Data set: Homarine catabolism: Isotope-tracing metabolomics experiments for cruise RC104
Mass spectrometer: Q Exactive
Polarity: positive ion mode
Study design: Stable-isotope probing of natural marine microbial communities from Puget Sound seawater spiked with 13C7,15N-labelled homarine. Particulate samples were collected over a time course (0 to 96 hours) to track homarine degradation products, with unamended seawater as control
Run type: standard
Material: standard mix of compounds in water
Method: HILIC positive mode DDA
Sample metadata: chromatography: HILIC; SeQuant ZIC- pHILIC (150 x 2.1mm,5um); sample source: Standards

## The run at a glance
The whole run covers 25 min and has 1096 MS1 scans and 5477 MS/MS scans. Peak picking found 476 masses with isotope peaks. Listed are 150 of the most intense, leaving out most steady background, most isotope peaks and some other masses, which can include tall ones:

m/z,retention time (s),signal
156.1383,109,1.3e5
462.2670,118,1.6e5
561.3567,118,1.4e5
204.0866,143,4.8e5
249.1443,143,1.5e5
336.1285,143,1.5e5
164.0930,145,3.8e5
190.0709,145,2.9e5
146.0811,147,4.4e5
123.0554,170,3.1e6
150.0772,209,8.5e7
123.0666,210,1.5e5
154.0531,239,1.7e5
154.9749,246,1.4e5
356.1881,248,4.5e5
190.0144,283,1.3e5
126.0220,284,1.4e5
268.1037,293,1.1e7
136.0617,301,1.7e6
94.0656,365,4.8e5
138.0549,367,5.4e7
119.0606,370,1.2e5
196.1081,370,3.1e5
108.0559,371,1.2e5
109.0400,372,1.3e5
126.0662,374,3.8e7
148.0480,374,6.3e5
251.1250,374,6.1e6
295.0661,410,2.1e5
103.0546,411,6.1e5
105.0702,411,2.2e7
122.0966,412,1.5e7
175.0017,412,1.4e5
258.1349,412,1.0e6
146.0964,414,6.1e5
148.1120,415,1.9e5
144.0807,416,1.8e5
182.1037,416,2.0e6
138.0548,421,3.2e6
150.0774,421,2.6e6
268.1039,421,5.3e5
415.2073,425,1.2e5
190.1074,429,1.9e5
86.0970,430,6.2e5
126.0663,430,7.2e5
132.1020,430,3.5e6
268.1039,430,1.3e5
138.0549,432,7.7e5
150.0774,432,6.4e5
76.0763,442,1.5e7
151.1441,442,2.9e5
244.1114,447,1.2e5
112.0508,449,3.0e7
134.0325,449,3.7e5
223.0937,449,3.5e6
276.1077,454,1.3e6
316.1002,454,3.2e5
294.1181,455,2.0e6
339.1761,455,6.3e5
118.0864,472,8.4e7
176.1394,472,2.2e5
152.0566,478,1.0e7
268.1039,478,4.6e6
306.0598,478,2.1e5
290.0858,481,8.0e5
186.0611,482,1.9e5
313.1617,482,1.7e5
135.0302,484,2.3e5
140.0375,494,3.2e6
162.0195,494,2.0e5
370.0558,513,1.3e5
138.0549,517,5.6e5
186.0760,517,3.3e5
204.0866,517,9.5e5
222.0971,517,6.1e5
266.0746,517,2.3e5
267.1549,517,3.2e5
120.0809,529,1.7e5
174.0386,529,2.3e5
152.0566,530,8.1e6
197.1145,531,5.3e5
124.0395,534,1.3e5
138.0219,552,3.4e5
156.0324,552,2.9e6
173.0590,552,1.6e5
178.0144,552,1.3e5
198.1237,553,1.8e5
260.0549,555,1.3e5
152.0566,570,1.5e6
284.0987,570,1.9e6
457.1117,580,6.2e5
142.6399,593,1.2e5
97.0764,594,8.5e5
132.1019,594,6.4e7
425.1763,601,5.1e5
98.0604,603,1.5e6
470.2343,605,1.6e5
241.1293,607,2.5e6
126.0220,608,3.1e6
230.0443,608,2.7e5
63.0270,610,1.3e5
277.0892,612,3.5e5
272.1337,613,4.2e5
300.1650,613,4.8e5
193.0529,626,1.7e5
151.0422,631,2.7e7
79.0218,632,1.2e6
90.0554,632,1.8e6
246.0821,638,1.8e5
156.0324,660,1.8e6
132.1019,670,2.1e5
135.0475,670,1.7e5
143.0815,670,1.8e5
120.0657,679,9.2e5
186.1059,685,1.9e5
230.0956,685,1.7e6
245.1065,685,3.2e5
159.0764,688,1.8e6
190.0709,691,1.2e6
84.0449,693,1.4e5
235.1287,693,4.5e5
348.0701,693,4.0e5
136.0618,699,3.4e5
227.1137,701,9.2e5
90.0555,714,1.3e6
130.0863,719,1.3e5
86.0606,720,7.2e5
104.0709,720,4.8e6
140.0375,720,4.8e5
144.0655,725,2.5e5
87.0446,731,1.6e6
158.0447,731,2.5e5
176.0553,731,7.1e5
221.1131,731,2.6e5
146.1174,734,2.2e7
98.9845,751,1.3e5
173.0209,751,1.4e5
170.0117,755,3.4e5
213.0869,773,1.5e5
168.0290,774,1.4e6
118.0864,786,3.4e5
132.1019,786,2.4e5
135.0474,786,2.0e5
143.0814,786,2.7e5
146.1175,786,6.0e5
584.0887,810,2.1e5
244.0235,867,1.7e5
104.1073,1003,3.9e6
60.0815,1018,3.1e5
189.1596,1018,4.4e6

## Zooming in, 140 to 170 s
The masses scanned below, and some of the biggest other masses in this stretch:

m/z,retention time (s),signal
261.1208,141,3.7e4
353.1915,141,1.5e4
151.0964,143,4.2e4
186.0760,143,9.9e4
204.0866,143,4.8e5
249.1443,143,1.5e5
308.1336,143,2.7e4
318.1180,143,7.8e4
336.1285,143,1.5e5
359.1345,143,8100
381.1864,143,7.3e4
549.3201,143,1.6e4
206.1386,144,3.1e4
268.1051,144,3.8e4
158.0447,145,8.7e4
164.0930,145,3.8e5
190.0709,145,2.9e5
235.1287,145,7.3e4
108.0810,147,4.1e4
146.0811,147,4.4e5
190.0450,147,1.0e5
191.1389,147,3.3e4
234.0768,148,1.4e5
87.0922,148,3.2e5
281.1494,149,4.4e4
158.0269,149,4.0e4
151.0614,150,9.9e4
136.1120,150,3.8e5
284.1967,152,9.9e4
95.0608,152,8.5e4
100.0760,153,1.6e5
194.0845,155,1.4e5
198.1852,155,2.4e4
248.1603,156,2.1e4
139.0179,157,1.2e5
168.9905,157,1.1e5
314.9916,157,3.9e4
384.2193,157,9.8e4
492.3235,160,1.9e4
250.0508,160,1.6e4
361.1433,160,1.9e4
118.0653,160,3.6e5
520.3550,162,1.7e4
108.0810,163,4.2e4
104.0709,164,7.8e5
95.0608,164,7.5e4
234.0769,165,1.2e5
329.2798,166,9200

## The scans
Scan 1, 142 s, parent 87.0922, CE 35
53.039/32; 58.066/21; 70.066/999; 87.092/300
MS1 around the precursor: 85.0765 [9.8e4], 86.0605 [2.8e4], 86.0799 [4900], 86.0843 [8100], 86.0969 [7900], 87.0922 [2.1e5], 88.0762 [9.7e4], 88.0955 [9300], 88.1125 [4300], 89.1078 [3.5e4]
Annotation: Likely formula C4H10N2 ([M+H]+, ion C4H11N2+).
Possible structures for C4H10N2 [M+H]+ (probability): 11% 2-methylprop-1-ene-1,1-diamine, CC(C)=C(N)N; 4% 1-imino-2-methylpropan-2-amine, CC(C)(N)C=N; 4% but-3-ene-1,1-diamine, C=CCC(N)N; 4% 2-(methylideneamino)propan-2-amine, C=NC(C)(C)N; 3% pyrrolidin-3-amine, NC1CCNC1; 74% other
Assigned peaks: m/z 87.092 C4H11N2+ (precursor); m/z 70.066 C4H8N+ (NH3 lost)

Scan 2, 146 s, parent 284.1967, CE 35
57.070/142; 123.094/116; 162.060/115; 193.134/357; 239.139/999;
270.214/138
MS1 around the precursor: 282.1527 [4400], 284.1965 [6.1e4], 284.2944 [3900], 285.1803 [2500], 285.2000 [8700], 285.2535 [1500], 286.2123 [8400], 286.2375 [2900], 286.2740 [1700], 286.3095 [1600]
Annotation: Ion formula probably C14H26N3O3+. A better scan would help confirm this.

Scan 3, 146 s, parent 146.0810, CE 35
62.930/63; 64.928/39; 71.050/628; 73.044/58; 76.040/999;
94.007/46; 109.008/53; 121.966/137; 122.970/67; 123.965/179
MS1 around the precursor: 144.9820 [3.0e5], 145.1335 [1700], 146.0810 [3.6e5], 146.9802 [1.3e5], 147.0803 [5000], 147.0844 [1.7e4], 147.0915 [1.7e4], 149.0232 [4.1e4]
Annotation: Likely formula C6H11NO3 ([M+H]+, ion C6H12NO3+).
Possible structures for C6H11NO3 [M+H]+ (probability): 8% N-butyrylglycine, CCCC(=O)NCC(=O)O; 4% N-Isobutyrylglycine, CC(C)C(=O)NCC(=O)O; 88% other
Assigned peaks: m/z 76.040 C2H6NO2+ (C4H6O lost); m/z 71.050 C4H7O+ (C2H5NO2 lost)

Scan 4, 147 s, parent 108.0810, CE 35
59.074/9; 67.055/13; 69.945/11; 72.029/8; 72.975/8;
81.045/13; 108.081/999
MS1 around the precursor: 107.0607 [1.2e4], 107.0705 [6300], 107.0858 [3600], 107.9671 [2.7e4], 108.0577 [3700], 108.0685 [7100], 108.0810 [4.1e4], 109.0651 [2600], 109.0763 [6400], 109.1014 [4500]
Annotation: Ion formula probably C7H10N+. A better scan would help confirm this.

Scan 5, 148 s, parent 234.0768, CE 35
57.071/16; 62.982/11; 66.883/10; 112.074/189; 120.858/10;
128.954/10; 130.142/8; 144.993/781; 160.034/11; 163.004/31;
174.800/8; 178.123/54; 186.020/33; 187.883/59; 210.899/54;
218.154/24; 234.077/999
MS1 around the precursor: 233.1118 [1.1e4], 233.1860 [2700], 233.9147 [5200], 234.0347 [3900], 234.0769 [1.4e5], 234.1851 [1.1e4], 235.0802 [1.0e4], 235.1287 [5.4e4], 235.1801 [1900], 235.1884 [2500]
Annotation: Tentatively C[N+](C)(CCO)CCCS(=O)(=O)[O-] (C7H17NO4S, [M+Na]+).
Possible structures for C7H17NO4S [M+Na]+ (probability): 54% C[N+](C)(CCO)CCCS(=O)(=O)[O-]; 46% other
Assigned peaks: m/z 234.077 C7H17NNaO4S+ (precursor); m/z 144.993 C3H6NaO3S+ (C4H11NO lost); m/z 112.074 C4H11NNaO+

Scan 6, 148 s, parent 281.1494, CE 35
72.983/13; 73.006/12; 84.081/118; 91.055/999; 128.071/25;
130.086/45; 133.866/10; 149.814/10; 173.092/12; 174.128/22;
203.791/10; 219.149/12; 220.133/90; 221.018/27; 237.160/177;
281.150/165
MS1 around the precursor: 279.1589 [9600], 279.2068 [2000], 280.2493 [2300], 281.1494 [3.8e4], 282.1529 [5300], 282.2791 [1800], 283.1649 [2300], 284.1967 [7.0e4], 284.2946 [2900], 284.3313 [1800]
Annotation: Likely formula C14H20N2O4 ([M+H]+, ion C14H21N2O4+).
Possible structures for C14H20N2O4 [M+H]+ (probability): 19% Z-Lys-OH, NCCCCC(NC(=O)OCc1ccccc1)C(=O)O; 10% N6-(Benzyloxycarbonyl)-lysine(ZLys), NC(CCCCNC(=O)OCc1ccccc1)C(=O)O; 71% other
Assigned peaks: m/z 281.150 C14H21N2O4+ (precursor); m/z 237.160 C13H21N2O2+ (CO2 lost); m/z 220.133 C13H18NO2+ (CH3NO2 lost); m/z 130.086 C6H12NO2+; m/z 91.055 C7H7+; m/z 84.081 C5H10N+

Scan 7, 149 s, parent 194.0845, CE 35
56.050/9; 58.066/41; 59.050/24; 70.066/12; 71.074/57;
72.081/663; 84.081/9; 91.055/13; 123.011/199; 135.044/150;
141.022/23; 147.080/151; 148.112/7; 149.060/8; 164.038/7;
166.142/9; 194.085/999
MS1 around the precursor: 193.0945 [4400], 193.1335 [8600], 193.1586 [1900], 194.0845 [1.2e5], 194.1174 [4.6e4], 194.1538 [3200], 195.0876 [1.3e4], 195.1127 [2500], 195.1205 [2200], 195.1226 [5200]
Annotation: Ion formula probably C7H16NO3S+.
Assigned peaks: m/z 194.085 C7H16NO3S+ (precursor); m/z 123.011 C3H7O3S+ (C4H9N lost); m/z 72.081 C4H10N+; m/z 58.066 C3H8N+

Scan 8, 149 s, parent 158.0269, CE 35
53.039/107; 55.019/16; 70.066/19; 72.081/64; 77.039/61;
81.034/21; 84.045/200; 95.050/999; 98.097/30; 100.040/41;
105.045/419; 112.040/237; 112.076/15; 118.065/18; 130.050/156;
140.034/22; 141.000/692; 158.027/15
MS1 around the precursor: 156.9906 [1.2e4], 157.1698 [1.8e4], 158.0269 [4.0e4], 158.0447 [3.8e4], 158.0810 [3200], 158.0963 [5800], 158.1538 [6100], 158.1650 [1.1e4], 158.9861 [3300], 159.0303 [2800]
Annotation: [M+H]+ of C6H7NO2S, probably Benzenesulfonamide, NS(=O)(=O)c1ccccc1. The spectrum may be mixed.
Possible structures for C6H7NO2S [M+H]+ (probability): 85% Benzenesulfonamide, NS(=O)(=O)c1ccccc1; 15% other
Assigned peaks: m/z 158.027 C6H8NO2S+ (precursor); m/z 141.000 C6H5O2S+ (NH3 lost); m/z 112.040 C5H6NO2+ (CH2S lost); m/z 100.040 C4H6NO2+ (C2H2S lost); m/z 95.050 C6H7O+ (HNOS lost); m/z 84.045 C4H6NO+ (C2H2OS lost); m/z 77.039 C6H5+ phenyl; m/z 53.039 C4H5+

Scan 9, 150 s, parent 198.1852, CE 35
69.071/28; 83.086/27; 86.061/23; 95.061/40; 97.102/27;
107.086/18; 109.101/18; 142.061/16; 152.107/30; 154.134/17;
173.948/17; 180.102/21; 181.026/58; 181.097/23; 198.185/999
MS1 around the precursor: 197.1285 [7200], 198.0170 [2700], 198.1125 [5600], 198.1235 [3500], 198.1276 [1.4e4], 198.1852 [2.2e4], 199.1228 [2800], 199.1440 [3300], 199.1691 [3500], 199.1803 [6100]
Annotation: Ion formula probably C12H24NO+. The spectrum may be mixed.

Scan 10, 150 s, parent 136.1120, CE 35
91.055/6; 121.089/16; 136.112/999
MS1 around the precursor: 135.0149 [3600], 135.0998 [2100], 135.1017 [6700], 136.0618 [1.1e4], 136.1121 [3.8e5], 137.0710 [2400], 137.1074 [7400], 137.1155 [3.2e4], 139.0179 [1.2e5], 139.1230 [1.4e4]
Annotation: The ion is C9H14N+. A better scan would help confirm this.
Assigned peaks: m/z 136.112 C9H14N+ (precursor); m/z 121.089 C8H11N+•; m/z 91.055 C7H7+ (C2H7N lost)

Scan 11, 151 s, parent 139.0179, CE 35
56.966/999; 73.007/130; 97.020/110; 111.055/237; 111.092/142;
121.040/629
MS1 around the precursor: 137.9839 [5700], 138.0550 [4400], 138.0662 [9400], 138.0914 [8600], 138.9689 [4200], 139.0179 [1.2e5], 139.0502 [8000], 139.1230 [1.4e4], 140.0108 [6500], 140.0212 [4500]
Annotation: Probably not a sample metabolite as such: calcium adduct ion, CaC4H7N2O+. A better scan would help confirm this.

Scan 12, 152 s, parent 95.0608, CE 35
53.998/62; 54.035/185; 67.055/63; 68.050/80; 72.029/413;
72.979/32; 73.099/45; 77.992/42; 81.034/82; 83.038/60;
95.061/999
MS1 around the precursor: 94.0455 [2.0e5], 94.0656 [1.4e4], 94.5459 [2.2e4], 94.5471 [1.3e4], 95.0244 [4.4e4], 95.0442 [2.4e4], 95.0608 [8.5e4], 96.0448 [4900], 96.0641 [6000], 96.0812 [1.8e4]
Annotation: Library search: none. No confident formula. Mass differences fit HCN to 68.050.

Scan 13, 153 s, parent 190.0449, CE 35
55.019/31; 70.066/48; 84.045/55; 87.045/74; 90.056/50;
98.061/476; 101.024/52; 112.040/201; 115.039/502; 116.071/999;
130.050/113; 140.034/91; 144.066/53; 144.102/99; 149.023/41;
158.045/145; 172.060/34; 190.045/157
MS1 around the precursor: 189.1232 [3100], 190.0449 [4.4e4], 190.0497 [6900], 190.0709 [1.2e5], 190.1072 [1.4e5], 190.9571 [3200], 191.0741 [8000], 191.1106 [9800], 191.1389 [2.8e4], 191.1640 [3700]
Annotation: Elutes with scan 3, and the two masses fit one molecule, C6H11NO3, as [M+H]+ there and [M+2Na-H]+ here. Going by this scan only: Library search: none. No confident formula. Fragments with one fitting formula: 112.040 C5H6NO2+. The spectrum may be mixed.

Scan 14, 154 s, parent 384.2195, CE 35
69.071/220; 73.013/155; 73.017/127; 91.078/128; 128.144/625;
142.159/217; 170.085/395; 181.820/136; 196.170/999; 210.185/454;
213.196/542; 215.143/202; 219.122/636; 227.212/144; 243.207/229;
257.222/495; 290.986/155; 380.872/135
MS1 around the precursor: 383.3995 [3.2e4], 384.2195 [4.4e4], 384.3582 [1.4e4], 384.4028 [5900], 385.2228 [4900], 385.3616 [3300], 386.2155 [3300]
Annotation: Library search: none. No confident formula. Fragments with one fitting formula: 142.159 C9H20N+, 128.144 C8H18N+.

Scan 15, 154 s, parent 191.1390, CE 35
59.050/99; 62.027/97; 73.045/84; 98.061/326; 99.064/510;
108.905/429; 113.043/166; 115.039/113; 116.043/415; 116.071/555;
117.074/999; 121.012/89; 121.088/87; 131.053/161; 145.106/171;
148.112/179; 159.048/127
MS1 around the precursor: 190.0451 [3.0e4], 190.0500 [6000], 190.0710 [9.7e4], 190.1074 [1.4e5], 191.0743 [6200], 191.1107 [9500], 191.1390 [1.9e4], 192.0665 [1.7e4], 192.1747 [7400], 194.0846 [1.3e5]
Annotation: Ion formula probably C8H19N2O3+. This ion alone may not settle the call. Much of the strong signal is not assigned to this ion. The spectrum may be mixed.

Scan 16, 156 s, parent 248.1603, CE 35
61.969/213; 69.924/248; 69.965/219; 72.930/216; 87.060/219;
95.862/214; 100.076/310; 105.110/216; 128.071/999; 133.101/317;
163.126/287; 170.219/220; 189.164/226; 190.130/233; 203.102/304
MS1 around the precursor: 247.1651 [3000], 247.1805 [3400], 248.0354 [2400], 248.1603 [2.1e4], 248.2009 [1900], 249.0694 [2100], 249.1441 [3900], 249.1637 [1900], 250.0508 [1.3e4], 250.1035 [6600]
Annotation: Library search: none. No confident formula. Mass differences fit C2H7N to 203.102. Fragments with one fitting formula: 128.071 C6H10NO2+, 100.076 C5H10NO+.

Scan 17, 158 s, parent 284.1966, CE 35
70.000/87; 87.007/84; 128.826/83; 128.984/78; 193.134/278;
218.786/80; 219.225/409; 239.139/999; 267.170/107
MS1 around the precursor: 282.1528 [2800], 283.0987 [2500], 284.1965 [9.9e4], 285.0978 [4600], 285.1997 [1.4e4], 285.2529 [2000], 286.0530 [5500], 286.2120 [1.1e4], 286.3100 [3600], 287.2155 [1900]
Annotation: Ion formula probably C14H26N3O3+.
Assigned peaks: m/z 267.170 C14H23N2O3+ (NH3 lost); m/z 239.139 C12H19N2O3+ (C2H7N lost); m/z 193.134 C11H17N2O+ (C3H9NO2 lost); m/z 87.007 C3H3O3+

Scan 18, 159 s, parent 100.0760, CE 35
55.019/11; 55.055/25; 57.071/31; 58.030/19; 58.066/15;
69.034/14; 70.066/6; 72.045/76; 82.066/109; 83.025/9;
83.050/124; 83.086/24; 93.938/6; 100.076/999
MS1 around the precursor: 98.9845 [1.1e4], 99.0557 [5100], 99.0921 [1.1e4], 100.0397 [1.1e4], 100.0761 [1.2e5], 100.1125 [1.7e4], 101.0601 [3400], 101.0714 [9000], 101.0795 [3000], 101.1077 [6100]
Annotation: Likely formula C5H9NO ([M+H]+, ion C5H10NO+).
Possible structures for C5H9NO [M+H]+ (probability): 8% Butyl isocyanate, CCCCN=C=O; 7% 4-ethylazetidin-2-one, CCC1CC(=O)N1; 85% other
Assigned peaks: m/z 100.076 C5H10NO+ (precursor); m/z 83.050 C5H7O+ (NH3 lost); m/z 82.066 C5H8N+ (H2O lost); m/z 72.045 C3H6NO+ (C2H4 lost); m/z 70.066 C4H8N+ (CH2O lost); m/z 69.034 C4H5O+ (CH5N lost); m/z 58.066 C3H8N+ (C2H2O lost); m/z 58.030 C2H4NO+ (C3H6 lost); m/z 57.071 C4H9+ (HNCO lost); m/z 55.055 C4H7+ (CH3NO lost); m/z 55.019 C3H3O+ (C2H7N lost)

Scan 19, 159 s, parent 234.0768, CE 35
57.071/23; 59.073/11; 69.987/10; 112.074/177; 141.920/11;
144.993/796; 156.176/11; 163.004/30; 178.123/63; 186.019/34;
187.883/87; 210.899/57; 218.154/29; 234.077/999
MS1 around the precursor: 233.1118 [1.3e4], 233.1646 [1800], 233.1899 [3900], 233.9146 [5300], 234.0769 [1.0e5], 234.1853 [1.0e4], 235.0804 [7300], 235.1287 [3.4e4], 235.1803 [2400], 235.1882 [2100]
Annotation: Tentatively C[N+](C)(CCO)CCCS(=O)(=O)[O-] (C7H17NO4S, [M+Na]+).
Possible structures for C7H17NO4S [M+Na]+ (probability): 54% C[N+](C)(CCO)CCCS(=O)(=O)[O-]; 46% other
Assigned peaks: m/z 234.077 C7H17NNaO4S+ (precursor); m/z 144.993 C3H6NaO3S+ (C4H11NO lost); m/z 112.074 C4H11NNaO+

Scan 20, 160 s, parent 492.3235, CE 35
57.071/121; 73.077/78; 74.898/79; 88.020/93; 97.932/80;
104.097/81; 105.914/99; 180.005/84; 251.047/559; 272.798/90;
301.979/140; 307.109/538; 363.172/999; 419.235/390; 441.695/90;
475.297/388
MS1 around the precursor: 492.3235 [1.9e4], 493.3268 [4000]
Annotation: Likely formula C28H43O4P ([M+NH4]+, ion C28H47NO4P+). Likely class: Organic phosphoric acids and derivatives.
Possible structures for C28H43O4P [M+NH4]+ (probability): 53% bis(2,4-ditert-butylphenyl) hydrogen phosphate, CC(C)(C)c1ccc(OP(=O)(O)Oc2ccc(C(C)(C)C)cc2C(C)(C)C)c(C(C)(C)C)c1; 4% bis(2,6-ditert-butylphenyl) hydrogen phosphate, CC(C)(C)c1cccc(C(C)(C)C)c1OP(=O)(O)Oc1c(C(C)(C)C)cccc1C(C)(C)C; 3% bis(3,5-ditert-butylphenyl) hydrogen phosphate, CC(C)(C)c1cc(OP(=O)(O)Oc2cc(C(C)(C)C)cc(C(C)(C)C)c2)cc(C(C)(C)C)c1; 40% other
Assigned peaks: m/z 475.297 C28H44O4P+ (NH3 lost); m/z 419.235 C24H36O4P+ (C4H11N lost); m/z 363.172 C20H28O4P+; m/z 307.109 C16H20O4P+; m/z 251.047 C12H12O4P+; m/z 57.071 C4H9+

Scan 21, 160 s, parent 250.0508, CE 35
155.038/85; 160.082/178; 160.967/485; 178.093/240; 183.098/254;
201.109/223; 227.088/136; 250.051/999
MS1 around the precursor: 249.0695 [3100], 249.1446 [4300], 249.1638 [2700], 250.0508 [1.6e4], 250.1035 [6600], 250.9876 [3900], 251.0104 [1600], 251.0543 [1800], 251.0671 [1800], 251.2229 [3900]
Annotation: The ion is C7H17KNO4S+. This ion alone may not settle the call.

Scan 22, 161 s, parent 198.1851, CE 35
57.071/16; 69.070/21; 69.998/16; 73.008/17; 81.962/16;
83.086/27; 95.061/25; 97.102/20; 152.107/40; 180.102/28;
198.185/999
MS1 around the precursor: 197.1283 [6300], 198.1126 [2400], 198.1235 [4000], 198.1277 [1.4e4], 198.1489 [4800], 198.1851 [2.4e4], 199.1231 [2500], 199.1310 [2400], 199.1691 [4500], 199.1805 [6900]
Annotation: The ion is C12H24NO+. The spectrum may be mixed.

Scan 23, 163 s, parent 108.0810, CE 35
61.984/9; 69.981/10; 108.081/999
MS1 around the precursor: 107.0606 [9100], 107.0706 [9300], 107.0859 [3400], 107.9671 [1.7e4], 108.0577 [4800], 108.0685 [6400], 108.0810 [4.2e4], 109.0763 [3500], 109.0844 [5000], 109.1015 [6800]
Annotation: The ion is C7H10N+. A better scan would help confirm this.

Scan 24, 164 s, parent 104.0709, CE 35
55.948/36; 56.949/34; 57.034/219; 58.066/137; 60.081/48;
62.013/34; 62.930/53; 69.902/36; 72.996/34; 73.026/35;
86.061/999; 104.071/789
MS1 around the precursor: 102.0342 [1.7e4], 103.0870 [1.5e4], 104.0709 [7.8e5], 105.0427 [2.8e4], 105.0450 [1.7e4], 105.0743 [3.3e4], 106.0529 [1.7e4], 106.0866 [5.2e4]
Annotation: [M+H]+ of C4H9NO2, probably 3-aminoisobutanoic acid, CC(CN)C(=O)O.
Possible structures for C4H9NO2 [M+H]+ (probability): 79% 3-aminoisobutanoic acid, CC(CN)C(=O)O; 21% other
Assigned peaks: m/z 104.071 C4H10NO2+ (precursor); m/z 86.061 C4H8NO+ (H2O lost); m/z 60.081 C3H10N+ (CO2 lost); m/z 58.066 C3H8N+ (CH2O2 lost); m/z 57.034 C3H5O+ (CH5NO lost)

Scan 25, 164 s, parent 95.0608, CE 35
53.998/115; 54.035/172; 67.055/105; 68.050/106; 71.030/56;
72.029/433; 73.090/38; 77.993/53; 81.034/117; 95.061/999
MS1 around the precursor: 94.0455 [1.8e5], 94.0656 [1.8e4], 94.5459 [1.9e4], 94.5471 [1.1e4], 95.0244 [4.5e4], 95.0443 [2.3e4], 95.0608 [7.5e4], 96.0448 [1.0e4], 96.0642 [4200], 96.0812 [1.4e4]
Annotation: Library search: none. No confident formula. The spectrum may be mixed.

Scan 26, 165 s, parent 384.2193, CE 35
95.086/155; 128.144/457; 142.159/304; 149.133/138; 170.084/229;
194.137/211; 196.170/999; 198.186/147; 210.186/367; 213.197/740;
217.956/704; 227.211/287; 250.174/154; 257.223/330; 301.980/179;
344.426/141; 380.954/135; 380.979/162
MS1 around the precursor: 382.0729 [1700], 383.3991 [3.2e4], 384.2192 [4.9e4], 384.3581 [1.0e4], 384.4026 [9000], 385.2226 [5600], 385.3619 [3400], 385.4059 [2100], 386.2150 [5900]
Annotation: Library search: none. No confident formula. Fragments with one fitting formula: 149.133 C11H17+, 142.159 C9H20N+, 128.144 C8H18N+, 95.086 C7H11+.

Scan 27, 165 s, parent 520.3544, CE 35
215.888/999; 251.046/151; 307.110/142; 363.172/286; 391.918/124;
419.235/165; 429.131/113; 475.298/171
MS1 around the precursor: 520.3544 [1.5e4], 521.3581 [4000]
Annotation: Ion formula probably C30H51NO4P+. A better scan would help confirm this. Much of the strong signal is not assigned to this ion.

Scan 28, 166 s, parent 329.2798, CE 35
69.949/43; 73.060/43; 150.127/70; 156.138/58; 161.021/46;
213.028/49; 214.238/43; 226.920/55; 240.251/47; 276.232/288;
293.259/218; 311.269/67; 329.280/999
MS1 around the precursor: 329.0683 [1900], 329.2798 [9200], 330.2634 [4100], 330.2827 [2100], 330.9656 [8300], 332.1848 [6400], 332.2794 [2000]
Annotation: Ion formula probably C18H37N2O3+.

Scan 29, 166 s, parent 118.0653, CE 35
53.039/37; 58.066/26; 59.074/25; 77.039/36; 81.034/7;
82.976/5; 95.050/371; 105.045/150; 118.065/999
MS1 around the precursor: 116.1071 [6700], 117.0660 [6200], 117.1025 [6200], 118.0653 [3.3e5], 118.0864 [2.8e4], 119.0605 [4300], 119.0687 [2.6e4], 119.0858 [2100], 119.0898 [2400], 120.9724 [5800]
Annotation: Ion formula probably C8H8N+.

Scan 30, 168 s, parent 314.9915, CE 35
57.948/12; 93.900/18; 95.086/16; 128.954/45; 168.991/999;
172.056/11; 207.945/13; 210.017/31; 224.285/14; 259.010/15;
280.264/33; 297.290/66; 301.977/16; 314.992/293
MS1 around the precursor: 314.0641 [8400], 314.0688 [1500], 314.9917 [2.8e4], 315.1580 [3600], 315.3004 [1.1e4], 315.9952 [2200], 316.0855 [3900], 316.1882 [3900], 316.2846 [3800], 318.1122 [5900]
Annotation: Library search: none. Formula candidates: C7H9N4NaO5PS+, score 0.09.

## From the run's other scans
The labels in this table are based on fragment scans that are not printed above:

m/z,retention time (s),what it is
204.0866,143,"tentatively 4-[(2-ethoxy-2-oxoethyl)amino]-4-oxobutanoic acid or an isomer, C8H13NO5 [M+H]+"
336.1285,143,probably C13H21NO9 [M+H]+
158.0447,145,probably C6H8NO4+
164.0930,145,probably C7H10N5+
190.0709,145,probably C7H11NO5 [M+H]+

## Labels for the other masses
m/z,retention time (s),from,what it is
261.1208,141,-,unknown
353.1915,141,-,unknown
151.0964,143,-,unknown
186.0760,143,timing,probably [M+H-H2O]+ of the molecule that gives 204.0866 (C8H13NO5)
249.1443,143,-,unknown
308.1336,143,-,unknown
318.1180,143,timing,probably [M+H-H2O]+ of the molecule that gives 336.1285 (C13H21NO9)
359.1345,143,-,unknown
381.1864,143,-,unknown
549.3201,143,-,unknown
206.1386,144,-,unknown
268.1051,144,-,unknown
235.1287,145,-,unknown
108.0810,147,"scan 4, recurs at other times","tentatively C7H10N+ (perhaps background, or a peak's tail)"
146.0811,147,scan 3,probably C6H11NO3 [M+H]+
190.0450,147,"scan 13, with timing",probably [M+2Na-H]+ of the molecule that gives 146.0811 (C6H11NO3)
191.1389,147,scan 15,tentatively C8H19N2O3+ (the spectrum may be mixed)
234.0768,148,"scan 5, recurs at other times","tentatively C[N+](C)(CCO)CCCS(=O)(=O)[O-], C7H17NO4S [M+Na]+, usually a lab contaminant (perhaps background, or a peak's tail)"
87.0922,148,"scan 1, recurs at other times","probably C4H10N2 [M+H]+ (perhaps background, or a peak's tail)"
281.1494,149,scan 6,probably C14H20N2O4 [M+H]+
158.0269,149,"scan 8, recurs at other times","likely Benzenesulfonamide, C6H7NO2S [M+H]+ (the spectrum may be mixed) (perhaps background, or a peak's tail)"
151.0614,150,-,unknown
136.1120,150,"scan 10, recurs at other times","probably C9H14N+ (perhaps background, or a peak's tail)"
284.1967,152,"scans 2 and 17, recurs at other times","tentatively C14H26N3O3+ (perhaps background, or a peak's tail)"
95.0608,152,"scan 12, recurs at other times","unknown (perhaps background, or a peak's tail)"
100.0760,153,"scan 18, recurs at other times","probably C5H9NO [M+H]+ (perhaps background, or a peak's tail)"
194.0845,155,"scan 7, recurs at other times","tentatively C7H16NO3S+ (perhaps background, or a peak's tail)"
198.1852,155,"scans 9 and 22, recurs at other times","tentatively C12H24NO+ (the spectrum may be mixed) (perhaps background, or a peak's tail)"
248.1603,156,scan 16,unknown
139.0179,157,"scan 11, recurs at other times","probably a calcium adduct ion (perhaps background, or a peak's tail)"
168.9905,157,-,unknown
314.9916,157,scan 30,unknown
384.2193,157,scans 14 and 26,unknown
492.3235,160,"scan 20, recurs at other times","probably C28H43O4P [M+NH4]+ (perhaps background, or a peak's tail)"
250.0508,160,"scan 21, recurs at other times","probably C7H17KNO4S+ (perhaps background, or a peak's tail)"
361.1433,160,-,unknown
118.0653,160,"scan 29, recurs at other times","tentatively C8H8N+ (perhaps background, or a peak's tail)"
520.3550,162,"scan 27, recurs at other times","tentatively C30H51NO4P+ (the spectrum may be mixed) (perhaps background, or a peak's tail)"
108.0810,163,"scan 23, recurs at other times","probably C7H10N+ (perhaps background, or a peak's tail)"
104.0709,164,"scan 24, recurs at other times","likely 3-aminoisobutanoic acid, C4H9NO2 [M+H]+ (perhaps background, or a peak's tail)"
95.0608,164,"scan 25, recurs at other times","unknown (perhaps background, or a peak's tail)"
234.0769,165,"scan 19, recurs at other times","tentatively C[N+](C)(CCO)CCCS(=O)(=O)[O-], C7H17NO4S [M+Na]+, usually a lab contaminant (perhaps background, or a peak's tail)"
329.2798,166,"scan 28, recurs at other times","tentatively C18H37N2O3+ (perhaps background, or a peak's tail)"

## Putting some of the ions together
- At 143 s, 2 masses probably come from one molecule, tentatively 4-[(2-ethoxy-2-oxoethyl)amino]-4-oxobutanoic acid or an isomer (C8H13NO5): 204.0866 [M+H]+ and 186.0760 [M+H-H2O]+.
- At 143 s, 2 masses probably come from one molecule, C13H21NO9: 336.1285 [M+H]+ and 318.1180 [M+H-H2O]+.
- At 147 s, 2 masses probably come from one molecule, C6H11NO3: 146.0811 [M+H]+ and 190.0450 [M+2Na-H]+.